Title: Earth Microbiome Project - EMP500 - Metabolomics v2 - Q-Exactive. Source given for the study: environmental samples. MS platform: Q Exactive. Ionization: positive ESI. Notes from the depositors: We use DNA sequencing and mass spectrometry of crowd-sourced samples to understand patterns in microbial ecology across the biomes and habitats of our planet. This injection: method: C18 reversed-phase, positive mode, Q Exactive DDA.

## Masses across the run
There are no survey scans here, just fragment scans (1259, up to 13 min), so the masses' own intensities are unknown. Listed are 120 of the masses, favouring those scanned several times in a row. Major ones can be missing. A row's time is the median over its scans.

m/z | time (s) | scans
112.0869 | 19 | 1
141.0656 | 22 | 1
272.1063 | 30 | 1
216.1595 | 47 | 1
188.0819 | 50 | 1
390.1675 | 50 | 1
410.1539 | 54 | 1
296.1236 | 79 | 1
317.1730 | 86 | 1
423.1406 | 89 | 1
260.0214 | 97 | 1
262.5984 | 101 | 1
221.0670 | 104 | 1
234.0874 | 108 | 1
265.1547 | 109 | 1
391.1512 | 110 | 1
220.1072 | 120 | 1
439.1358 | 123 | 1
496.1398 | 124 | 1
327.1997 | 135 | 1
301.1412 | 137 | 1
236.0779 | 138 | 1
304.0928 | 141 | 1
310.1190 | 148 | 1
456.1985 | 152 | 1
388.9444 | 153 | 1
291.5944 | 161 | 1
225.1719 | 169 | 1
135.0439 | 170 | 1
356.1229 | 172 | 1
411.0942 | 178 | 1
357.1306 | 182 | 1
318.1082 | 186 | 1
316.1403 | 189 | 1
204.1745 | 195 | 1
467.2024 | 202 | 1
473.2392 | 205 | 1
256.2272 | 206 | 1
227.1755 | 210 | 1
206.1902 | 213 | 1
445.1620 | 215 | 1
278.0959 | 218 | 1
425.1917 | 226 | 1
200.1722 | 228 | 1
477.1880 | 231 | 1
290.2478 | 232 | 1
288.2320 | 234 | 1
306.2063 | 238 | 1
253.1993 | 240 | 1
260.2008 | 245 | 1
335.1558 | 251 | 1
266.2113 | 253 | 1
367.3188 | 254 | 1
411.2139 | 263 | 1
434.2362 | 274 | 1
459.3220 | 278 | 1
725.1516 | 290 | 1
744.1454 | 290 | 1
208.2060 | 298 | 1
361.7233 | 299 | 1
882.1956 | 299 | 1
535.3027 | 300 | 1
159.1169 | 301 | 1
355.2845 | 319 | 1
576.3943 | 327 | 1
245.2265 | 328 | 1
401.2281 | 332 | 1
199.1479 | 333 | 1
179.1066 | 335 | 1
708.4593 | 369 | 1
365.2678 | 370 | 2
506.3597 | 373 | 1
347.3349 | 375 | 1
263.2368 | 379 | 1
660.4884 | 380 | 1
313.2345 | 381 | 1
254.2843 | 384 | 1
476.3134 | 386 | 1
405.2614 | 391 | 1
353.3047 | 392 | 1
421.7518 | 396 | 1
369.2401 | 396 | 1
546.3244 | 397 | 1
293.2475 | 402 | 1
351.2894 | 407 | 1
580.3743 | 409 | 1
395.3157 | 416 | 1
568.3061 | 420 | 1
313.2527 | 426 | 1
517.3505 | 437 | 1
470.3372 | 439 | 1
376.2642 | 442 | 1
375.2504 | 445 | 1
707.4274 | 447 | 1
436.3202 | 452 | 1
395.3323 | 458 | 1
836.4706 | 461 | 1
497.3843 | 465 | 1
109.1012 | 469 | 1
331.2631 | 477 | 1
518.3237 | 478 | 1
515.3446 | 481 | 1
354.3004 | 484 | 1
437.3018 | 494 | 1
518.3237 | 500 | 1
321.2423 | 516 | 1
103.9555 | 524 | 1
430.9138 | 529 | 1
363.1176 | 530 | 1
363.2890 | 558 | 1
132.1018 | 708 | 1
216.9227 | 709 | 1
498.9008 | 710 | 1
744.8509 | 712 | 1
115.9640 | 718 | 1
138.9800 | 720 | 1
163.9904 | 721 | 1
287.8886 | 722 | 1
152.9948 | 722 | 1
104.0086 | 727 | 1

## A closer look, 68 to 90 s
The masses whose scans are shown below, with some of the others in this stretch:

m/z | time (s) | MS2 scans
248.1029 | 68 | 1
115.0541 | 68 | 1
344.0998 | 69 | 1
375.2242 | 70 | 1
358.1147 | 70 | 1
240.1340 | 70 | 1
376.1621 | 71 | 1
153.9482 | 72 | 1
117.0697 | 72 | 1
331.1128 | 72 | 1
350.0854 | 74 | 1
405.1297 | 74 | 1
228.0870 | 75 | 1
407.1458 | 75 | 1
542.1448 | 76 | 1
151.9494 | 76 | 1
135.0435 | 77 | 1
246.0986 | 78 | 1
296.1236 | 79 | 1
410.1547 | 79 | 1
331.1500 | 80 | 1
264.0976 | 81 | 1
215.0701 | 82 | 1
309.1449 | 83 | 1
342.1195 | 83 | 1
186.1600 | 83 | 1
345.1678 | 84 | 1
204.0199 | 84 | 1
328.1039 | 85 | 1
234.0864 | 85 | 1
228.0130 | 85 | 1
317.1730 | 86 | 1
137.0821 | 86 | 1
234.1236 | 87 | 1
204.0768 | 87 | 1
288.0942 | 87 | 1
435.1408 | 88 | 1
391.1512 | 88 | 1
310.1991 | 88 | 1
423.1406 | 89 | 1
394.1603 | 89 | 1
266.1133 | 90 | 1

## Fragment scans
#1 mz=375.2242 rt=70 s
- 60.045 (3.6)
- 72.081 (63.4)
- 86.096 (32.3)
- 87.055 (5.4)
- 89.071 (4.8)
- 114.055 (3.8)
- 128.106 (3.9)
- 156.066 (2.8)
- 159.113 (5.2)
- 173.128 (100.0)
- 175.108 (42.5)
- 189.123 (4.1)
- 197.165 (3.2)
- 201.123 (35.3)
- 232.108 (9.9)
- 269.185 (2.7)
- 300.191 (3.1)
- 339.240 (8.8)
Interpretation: Ion C16H31N4O6+, likely [M+H]+ of C16H30N4O6; structure open. Confidence 0.97.
Peak assignments:
  72.081 C4H10N+
  86.096 C5H12N+
  87.055 C3H7N2O+
  89.071 C3H9N2O+
  159.113 C7H15N2O2+
  173.128 C8H17N2O2+
  175.108 C7H15N2O3+
  189.123 C8H17N2O3+
  201.123 C9H17N2O3+
Structure candidates for C16H30N4O6 [M+H]+, most likely first:
  CCC(C)C(NC(=O)C(N)CO)C(=O)NC(C(=O)NCC(=O)O)C(C)C (in silico), p=7%
  CC(C)CC(NC(=O)C(N)CO)C(=O)NC(C(=O)NCC(=O)O)C(C)C (in silico), p=5%
  none of these, p=88%

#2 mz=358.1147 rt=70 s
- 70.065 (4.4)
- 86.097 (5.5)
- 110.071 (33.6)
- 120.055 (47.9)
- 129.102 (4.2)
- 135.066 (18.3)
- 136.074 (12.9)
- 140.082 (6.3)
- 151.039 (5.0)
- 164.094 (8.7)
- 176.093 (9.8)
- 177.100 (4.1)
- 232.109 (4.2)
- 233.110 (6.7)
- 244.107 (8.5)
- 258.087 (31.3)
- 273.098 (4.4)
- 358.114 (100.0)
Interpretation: Low-mass fragments fit 140.082 C6H10N3O+, 135.066 C6H7N4+, 129.102 C6H13N2O+, 120.055 C6H6N3+, 110.071 C5H8N3+, 86.097 C5H12N+, 70.065 C4H8N+. Often a marker: 110.071 (histidine immonium); isomers are possible. Tentative formulas, best first: C16H16N5O5+, score 0.47.

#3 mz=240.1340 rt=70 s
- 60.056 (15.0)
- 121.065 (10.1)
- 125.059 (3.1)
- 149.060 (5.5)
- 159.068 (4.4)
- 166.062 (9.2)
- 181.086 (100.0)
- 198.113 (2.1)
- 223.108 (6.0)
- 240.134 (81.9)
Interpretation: Ion C11H18N3O3+, likely [M+H]+ of C11H17N3O3; structure open. Confidence 0.94. Likely class: Phenols.
Peak assignments:
  121.065 C8H9O+
  149.060 C9H9O2+ loss of C2H9N3O
  181.086 C10H13O3+ loss of CH5N3
  223.108 C11H15N2O3+ loss of NH3
  240.134 C11H18N3O3+ precursor

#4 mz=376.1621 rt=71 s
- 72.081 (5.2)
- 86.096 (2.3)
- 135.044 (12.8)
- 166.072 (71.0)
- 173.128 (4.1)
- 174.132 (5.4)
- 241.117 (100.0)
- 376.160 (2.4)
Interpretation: Low-mass fragments fit 166.072 C6H8N5O+, 72.081 C4H10N+. Tentative formulas, best first: C17H22N5O5+, score 0.15.

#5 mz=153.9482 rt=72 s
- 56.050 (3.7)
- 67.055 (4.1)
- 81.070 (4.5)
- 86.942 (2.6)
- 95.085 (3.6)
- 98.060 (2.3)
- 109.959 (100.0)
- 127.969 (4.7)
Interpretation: Likely inorganic or metal-containing ion. Confidence 0.80.

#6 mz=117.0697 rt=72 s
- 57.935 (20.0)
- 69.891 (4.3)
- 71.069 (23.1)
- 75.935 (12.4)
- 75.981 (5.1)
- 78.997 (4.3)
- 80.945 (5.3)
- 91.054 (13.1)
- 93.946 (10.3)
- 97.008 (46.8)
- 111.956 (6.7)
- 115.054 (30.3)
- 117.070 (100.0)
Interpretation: Best ion formula, uncertain: C9H9+.

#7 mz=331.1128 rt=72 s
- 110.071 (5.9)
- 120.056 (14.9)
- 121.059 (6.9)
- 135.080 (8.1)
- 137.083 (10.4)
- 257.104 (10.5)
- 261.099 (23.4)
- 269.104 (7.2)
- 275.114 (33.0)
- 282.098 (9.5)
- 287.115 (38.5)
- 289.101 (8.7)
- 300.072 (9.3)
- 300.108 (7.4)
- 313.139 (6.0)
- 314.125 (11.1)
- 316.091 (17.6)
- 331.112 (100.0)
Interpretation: Low-mass fragments fit 135.080 C9H11O+, 120.056 C6H6N3+, 110.071 C5H8N3+. Often a marker: 110.071 (histidine immonium); isomers are possible.

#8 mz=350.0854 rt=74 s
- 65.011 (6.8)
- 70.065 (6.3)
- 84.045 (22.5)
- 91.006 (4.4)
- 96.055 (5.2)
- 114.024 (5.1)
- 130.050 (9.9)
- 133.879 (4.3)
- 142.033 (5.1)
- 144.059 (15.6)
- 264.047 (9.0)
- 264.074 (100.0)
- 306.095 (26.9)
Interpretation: Neutral losses: CO2 to 306.095. Low-mass fragments fit 130.050 C5H8NO3+, 96.055 C4H6N3+, 84.045 C4H6NO+, 70.065 C4H8N+. Often a marker: 84.045 (glutamate or glutamine fragment); isomers are possible.

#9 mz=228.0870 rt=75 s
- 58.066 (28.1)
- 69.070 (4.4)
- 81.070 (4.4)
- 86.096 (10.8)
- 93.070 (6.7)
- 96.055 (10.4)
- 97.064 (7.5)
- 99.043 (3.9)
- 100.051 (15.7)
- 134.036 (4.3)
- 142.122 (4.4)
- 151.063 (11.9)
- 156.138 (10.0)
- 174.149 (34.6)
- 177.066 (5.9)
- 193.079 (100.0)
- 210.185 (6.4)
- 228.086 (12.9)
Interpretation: Low-mass fragments fit 100.051 C3H6N3O+, 96.055 C4H6N3+, 93.070 C7H9+, 86.096 C5H12N+, 58.066 C3H8N+.

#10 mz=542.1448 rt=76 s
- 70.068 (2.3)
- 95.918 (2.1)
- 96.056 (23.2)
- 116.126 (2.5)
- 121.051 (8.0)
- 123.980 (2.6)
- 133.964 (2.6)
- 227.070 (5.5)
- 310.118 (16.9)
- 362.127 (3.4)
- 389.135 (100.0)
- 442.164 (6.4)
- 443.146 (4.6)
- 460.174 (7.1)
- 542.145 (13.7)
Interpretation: Low-mass fragments fit 121.051 C5H5N4+, 96.056 C4H6N3+.

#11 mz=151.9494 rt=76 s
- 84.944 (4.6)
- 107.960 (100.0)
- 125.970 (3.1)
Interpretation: Likely inorganic or metal-containing ion. Confidence 0.80.

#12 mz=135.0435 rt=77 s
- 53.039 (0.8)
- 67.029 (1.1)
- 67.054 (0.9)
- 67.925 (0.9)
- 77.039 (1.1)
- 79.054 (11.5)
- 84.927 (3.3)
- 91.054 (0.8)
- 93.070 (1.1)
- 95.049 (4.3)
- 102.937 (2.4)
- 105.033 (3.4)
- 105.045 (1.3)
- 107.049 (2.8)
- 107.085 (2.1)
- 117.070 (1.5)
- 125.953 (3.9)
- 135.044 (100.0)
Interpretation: The ion is C8H7O2+. Confidence 0.93.
Peak assignments:
  53.039 C4H5+ loss of C4H2O2
  77.039 C6H5+ loss of C2H2O2
  79.054 C6H7+ loss of C2O2
  91.054 C7H7+ loss of CO2
  105.033 C7H5O+ loss of CH2O
  107.049 C7H7O+ loss of CO
  135.044 C8H7O2+ precursor

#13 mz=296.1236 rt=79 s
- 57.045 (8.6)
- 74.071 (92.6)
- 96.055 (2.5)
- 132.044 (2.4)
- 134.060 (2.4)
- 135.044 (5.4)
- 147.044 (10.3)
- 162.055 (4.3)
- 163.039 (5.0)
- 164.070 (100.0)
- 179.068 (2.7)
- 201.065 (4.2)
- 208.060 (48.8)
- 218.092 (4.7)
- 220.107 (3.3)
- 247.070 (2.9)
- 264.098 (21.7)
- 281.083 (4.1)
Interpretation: Ion C13H18N3O5+, likely [M+H]+ of C13H17N3O5; structure open. Confidence 0.73.
Peak assignments:
  57.045 C2H5N2+
  135.044 C8H7O2+
  147.044 C9H7O2+
  162.055 C9H8NO2+
  163.039 C9H7O3+
  164.070 C9H10NO2+
  201.065 C11H9N2O2+
  208.060 C10H10NO4+ loss of C3H8N2O
  218.092 C11H12N3O2+ loss of C2H6O3
  264.098 C12H14N3O4+ loss of CH4O

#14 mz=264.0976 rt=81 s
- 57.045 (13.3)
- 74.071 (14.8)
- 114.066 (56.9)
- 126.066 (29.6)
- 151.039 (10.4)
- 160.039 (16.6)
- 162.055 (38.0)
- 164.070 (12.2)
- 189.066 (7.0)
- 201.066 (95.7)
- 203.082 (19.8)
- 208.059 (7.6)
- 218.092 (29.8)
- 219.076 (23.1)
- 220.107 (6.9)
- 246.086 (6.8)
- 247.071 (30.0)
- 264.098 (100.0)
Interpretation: Best ion formula, uncertain: C12H14N3O4+. Confidence 0.80.
Peak assignments:
  57.045 C2H5N2+
  114.066 C4H8N3O+
  126.066 C5H8N3O+
  151.039 C8H7O3+
  160.039 C9H6NO2+
  162.055 C9H8NO2+
  164.070 C9H10NO2+
  189.066 C10H9N2O2+ loss of C2H5NO2
  201.066 C11H9N2O2+ loss of CH5NO2
  203.082 C11H11N2O2+ loss of CH3NO2
  218.092 C11H12N3O2+ loss of CH2O2
  219.076 C11H11N2O3+ loss of CH3NO
  220.107 C11H14N3O2+ loss of CO2
  247.071 C12H11N2O4+ loss of NH3
  264.098 C12H14N3O4+ precursor

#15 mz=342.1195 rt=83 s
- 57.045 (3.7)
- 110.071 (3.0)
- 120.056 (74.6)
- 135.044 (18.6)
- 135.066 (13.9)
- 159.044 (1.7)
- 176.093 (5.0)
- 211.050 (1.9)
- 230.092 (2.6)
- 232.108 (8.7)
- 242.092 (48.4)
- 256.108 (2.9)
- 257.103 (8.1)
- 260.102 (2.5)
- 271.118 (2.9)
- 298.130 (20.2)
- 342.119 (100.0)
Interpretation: [M+H]+ of C16H15N5O4; best candidate, uncertain: CNC1=NC(=Nc2nc(Cc3ccc4c(c3)OCO4)cn2C)C(=O)O1. Confidence 0.54. Likely class: Carboxylic acids and derivatives.
Peak assignments:
  57.045 C2H5N2+
  110.071 C5H8N3+
  120.056 C6H6N3+
  135.044 C8H7O2+
  135.066 C6H7N4+
  176.093 C8H10N5+
  232.108 C12H14N3O2+
  242.092 C13H12N3O2+
  257.103 C13H13N4O2+ loss of C3H3NO2
  298.130 C15H16N5O2+ loss of CO2
  342.119 C16H16N5O4+ precursor
Structure candidates for C16H15N5O4 [M+H]+, most likely first:
  CNC1=NC(=Nc2nc(Cc3ccc4c(c3)OCO4)cn2C)C(=O)O1, p=54%
  clathridine A, CN1C(=O)N=C(Nc2nc(Cc3ccc4c(c3)OCO4)cn2C)C1=O, p=11%
  none of these, p=35%

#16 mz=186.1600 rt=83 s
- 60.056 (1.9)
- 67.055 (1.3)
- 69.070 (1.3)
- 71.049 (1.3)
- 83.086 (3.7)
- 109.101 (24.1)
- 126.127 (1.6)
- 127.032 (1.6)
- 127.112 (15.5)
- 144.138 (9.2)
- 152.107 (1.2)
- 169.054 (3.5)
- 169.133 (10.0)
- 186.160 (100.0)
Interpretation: Ion C9H20N3O+, likely [M+H]+ of C9H19N3O; structure open. Confidence 0.99.
Peak assignments:
  67.055 C5H7+
  69.070 C5H9+
  71.049 C4H7O+
  83.086 C6H11+
  109.101 C8H13+ loss of CH7N3O
  126.127 C8H16N+ loss of CH4N2O
  127.112 C8H15O+ loss of CH5N3
  144.138 C8H18NO+ loss of CH2N2
  169.133 C9H17N2O+ loss of NH3
  186.160 C9H20N3O+ precursor
Structure candidates for C9H19N3O [M+H]+, most likely first:
  2-(7-oxooctyl)guanidine, CC(=O)CCCCCCN=C(N)N, p=45%
  none of these, p=55%

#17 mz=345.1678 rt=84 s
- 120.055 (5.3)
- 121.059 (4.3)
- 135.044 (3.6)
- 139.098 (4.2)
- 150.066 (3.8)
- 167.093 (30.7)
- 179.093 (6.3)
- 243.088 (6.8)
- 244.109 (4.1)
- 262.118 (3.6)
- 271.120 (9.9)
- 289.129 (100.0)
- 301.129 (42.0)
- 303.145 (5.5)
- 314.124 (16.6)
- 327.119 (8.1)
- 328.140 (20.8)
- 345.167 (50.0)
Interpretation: Low-mass fragments fit 167.093 C7H11N4O+, 120.055 C6H6N3+. Tentative formulas, best first: C16H21N6O3+, score 0.30.

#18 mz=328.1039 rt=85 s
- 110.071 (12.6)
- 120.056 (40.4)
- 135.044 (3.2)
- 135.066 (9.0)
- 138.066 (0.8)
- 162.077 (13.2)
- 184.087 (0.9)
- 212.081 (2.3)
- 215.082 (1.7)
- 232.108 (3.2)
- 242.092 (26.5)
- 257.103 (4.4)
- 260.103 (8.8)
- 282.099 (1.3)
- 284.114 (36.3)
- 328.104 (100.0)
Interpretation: Ion C15H14N5O4+, likely [M+H]+ of C15H13N5O4; structure open. Confidence 0.98.
Peak assignments:
  110.071 C5H8N3+
  120.056 C6H6N3+
  135.044 C8H7O2+
  135.066 C6H7N4+
  162.077 C7H8N5+
  212.081 C12H10N3O+
  215.082 C12H11N2O2+
  232.108 C12H14N3O2+ loss of C3N2O2
  242.092 C13H12N3O2+ loss of C2H2N2O2
  257.103 C13H13N4O2+ loss of C2HNO2
  260.103 C13H14N3O3+ loss of C2N2O
  284.114 C14H14N5O2+ loss of CO2
  328.104 C15H14N5O4+ precursor

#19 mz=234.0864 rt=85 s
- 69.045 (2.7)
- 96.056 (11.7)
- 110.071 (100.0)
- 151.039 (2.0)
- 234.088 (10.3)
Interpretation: Low-mass fragments fit 110.071 C5H8N3+, 96.056 C4H6N3+. Often a marker: 110.071 (histidine immonium); isomers are possible.

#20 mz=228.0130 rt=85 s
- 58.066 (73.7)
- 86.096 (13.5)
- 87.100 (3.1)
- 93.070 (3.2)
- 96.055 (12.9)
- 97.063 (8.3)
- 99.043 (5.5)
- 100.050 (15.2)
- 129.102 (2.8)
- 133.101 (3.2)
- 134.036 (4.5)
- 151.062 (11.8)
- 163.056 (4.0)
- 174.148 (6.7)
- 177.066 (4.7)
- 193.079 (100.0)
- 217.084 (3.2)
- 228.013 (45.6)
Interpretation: Unassigned.

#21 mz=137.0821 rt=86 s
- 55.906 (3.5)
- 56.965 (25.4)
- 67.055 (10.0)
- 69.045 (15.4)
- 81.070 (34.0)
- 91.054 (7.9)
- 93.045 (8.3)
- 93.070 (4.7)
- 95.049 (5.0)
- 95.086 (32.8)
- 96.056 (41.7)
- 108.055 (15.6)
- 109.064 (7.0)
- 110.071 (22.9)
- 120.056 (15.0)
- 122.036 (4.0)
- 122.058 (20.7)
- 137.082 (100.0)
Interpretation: The ion is C6H9N4+. Confidence 1.00.
Peak assignments:
  69.045 C3H5N2+ loss of C3H4N2
  93.045 C5H5N2+ loss of CH4N2
  96.056 C4H6N3+ loss of C2H3N
  108.055 C5H6N3+ loss of CH3N
  109.064 C5H7N3+•
  110.071 C5H8N3+ loss of HCN
  120.056 C6H6N3+ loss of NH3
  122.058 C5H6N4+•
  137.082 C6H9N4+ precursor

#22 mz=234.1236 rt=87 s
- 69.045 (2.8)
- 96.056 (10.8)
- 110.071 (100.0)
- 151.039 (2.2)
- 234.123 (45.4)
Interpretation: The ion is C12H16N3O2+. Confidence 0.93.
Peak assignments:
  96.056 C4H6N3+
  110.071 C5H8N3+
  234.123 C12H16N3O2+ precursor

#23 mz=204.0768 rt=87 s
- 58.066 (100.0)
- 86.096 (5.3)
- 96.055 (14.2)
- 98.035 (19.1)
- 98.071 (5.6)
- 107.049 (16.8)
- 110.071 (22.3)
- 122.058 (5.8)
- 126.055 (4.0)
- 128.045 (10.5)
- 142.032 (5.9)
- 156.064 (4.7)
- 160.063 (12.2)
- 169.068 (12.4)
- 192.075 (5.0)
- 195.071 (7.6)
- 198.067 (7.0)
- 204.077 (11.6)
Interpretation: Tentative formulas, best first: C10H10N3O2+, score 0.82. Top candidate: [M+H]+ of C10H9N3O2. Under C10H10N3O2+: peaks explained: 128.045 C4H6N3O2+, 126.055 C6H8NO2+, 107.049 C7H7O+, 98.035 C3H4N3O+, 96.055 C4H6N3+.

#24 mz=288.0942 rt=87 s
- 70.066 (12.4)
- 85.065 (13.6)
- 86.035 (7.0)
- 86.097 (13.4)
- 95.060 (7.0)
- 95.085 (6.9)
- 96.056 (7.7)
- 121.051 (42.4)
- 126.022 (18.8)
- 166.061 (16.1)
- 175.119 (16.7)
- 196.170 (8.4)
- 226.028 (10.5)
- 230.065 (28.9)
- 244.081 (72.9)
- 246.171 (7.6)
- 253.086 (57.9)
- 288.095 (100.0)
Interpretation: Low-mass fragments fit 121.051 C5H5N4+, 96.056 C4H6N3+, 95.085 C7H11+, 95.060 C5H7N2+, 86.097 C5H12N+, 85.065 C5H9O+, 70.066 C4H8N+. Often a marker: 86.097 (leucine or isoleucine immonium), 70.066 (proline immonium); isomers are possible.

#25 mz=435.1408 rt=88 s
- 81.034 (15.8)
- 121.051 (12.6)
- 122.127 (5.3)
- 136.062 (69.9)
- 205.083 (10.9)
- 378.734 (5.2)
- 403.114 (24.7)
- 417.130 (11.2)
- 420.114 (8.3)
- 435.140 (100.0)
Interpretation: Neutral losses: H2O to 417.130, CH4O to 403.114. Low-mass fragments fit 136.062 C5H6N5+, 121.051 C5H5N4+, 81.034 C5H5O+. Often a marker: 136.062 (protonated adenine); isomers are possible. Tentative formulas, best first: C21H19N6O5+, score 0.39.

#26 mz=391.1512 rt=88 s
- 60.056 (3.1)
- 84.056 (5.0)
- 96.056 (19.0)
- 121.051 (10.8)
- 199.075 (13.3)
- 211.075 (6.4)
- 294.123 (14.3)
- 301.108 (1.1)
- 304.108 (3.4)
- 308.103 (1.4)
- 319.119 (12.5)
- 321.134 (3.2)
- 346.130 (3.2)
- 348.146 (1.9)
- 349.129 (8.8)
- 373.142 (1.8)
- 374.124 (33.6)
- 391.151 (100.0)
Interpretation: Ion C20H19N6O3+, likely [M+H]+ of C20H18N6O3; structure open. Confidence 0.93.
Peak assignments:
  84.056 C3H6N3+
  96.056 C4H6N3+
  121.051 C5H5N4+
  199.075 C13H11O2+
  211.075 C14H11O2+
  294.123 C17H16N3O2+ loss of C3H3N3O
  304.108 C18H14N3O2+ loss of C2H5N3O
  308.103 C17H14N3O3+ loss of C3H5N3
  319.119 C18H15N4O2+ loss of C2H4N2O
  321.134 C18H17N4O2+ loss of C2H2N2O
  346.130 C19H16N5O2+ loss of CH3NO
  348.146 C19H18N5O2+ loss of HNCO
  349.129 C19H17N4O3+ loss of CH2N2
  374.124 C20H16N5O3+ loss of NH3
  391.151 C20H19N6O3+ precursor

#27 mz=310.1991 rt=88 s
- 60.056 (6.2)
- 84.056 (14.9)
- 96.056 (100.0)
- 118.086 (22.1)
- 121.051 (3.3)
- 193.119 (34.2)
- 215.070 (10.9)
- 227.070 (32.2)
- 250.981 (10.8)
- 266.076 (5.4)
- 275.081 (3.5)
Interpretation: Low-mass fragments fit 118.086 C5H12NO2+, 96.056 C4H6N3+, 84.056 C3H6N3+.

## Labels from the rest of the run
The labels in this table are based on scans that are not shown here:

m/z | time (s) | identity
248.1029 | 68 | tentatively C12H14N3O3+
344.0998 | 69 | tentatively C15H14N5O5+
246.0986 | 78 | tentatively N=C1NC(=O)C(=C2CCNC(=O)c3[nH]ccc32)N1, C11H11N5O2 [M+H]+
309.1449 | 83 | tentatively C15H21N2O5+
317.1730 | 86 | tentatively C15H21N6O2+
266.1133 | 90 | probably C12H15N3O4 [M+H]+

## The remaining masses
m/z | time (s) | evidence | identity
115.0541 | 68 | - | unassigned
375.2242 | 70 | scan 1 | probably C16H30N4O6 [M+H]+
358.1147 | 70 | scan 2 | unassigned
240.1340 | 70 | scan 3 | probably C11H17N3O3 [M+H]+
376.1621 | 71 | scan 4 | unassigned
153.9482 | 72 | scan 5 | probably an inorganic or metal-containing ion
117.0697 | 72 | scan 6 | tentatively C9H9+
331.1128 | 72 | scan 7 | unassigned
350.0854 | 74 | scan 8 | unassigned
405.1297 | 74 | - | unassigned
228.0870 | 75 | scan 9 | unassigned
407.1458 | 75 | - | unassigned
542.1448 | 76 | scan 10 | unassigned
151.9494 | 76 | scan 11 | probably an inorganic or metal-containing ion
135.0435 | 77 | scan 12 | C8H7O2+
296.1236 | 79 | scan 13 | probably C13H17N3O5 [M+H]+
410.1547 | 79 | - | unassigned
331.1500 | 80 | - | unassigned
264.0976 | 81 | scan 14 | tentatively C12H14N3O4+
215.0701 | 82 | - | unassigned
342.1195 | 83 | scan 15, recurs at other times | tentatively CNC1=NC(=Nc2nc(Cc3ccc4c(c3)OCO4)cn2C)C(=O)O1, C16H15N5O4 [M+H]+ (perhaps background, or a peak's tail)
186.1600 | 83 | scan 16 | probably C9H19N3O [M+H]+
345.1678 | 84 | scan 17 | unassigned
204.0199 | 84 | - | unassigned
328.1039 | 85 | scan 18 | probably C15H13N5O4 [M+H]+
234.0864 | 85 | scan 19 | unassigned
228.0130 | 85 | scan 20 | unassigned
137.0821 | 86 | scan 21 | C6H9N4+
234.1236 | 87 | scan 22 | C12H16N3O2+
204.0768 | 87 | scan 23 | unassigned
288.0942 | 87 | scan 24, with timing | probably [M+Na]+ of the molecule that gives 266.1133 (C12H15N3O4)
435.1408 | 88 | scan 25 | unassigned
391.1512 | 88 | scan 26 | probably C20H18N6O3 [M+H]+
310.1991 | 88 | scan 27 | unassigned
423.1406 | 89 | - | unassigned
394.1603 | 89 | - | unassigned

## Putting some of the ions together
- At 90 s, 2 masses probably come from one molecule, C12H15N3O4: 266.1133 [M+H]+ and 288.0942 [M+Na]+.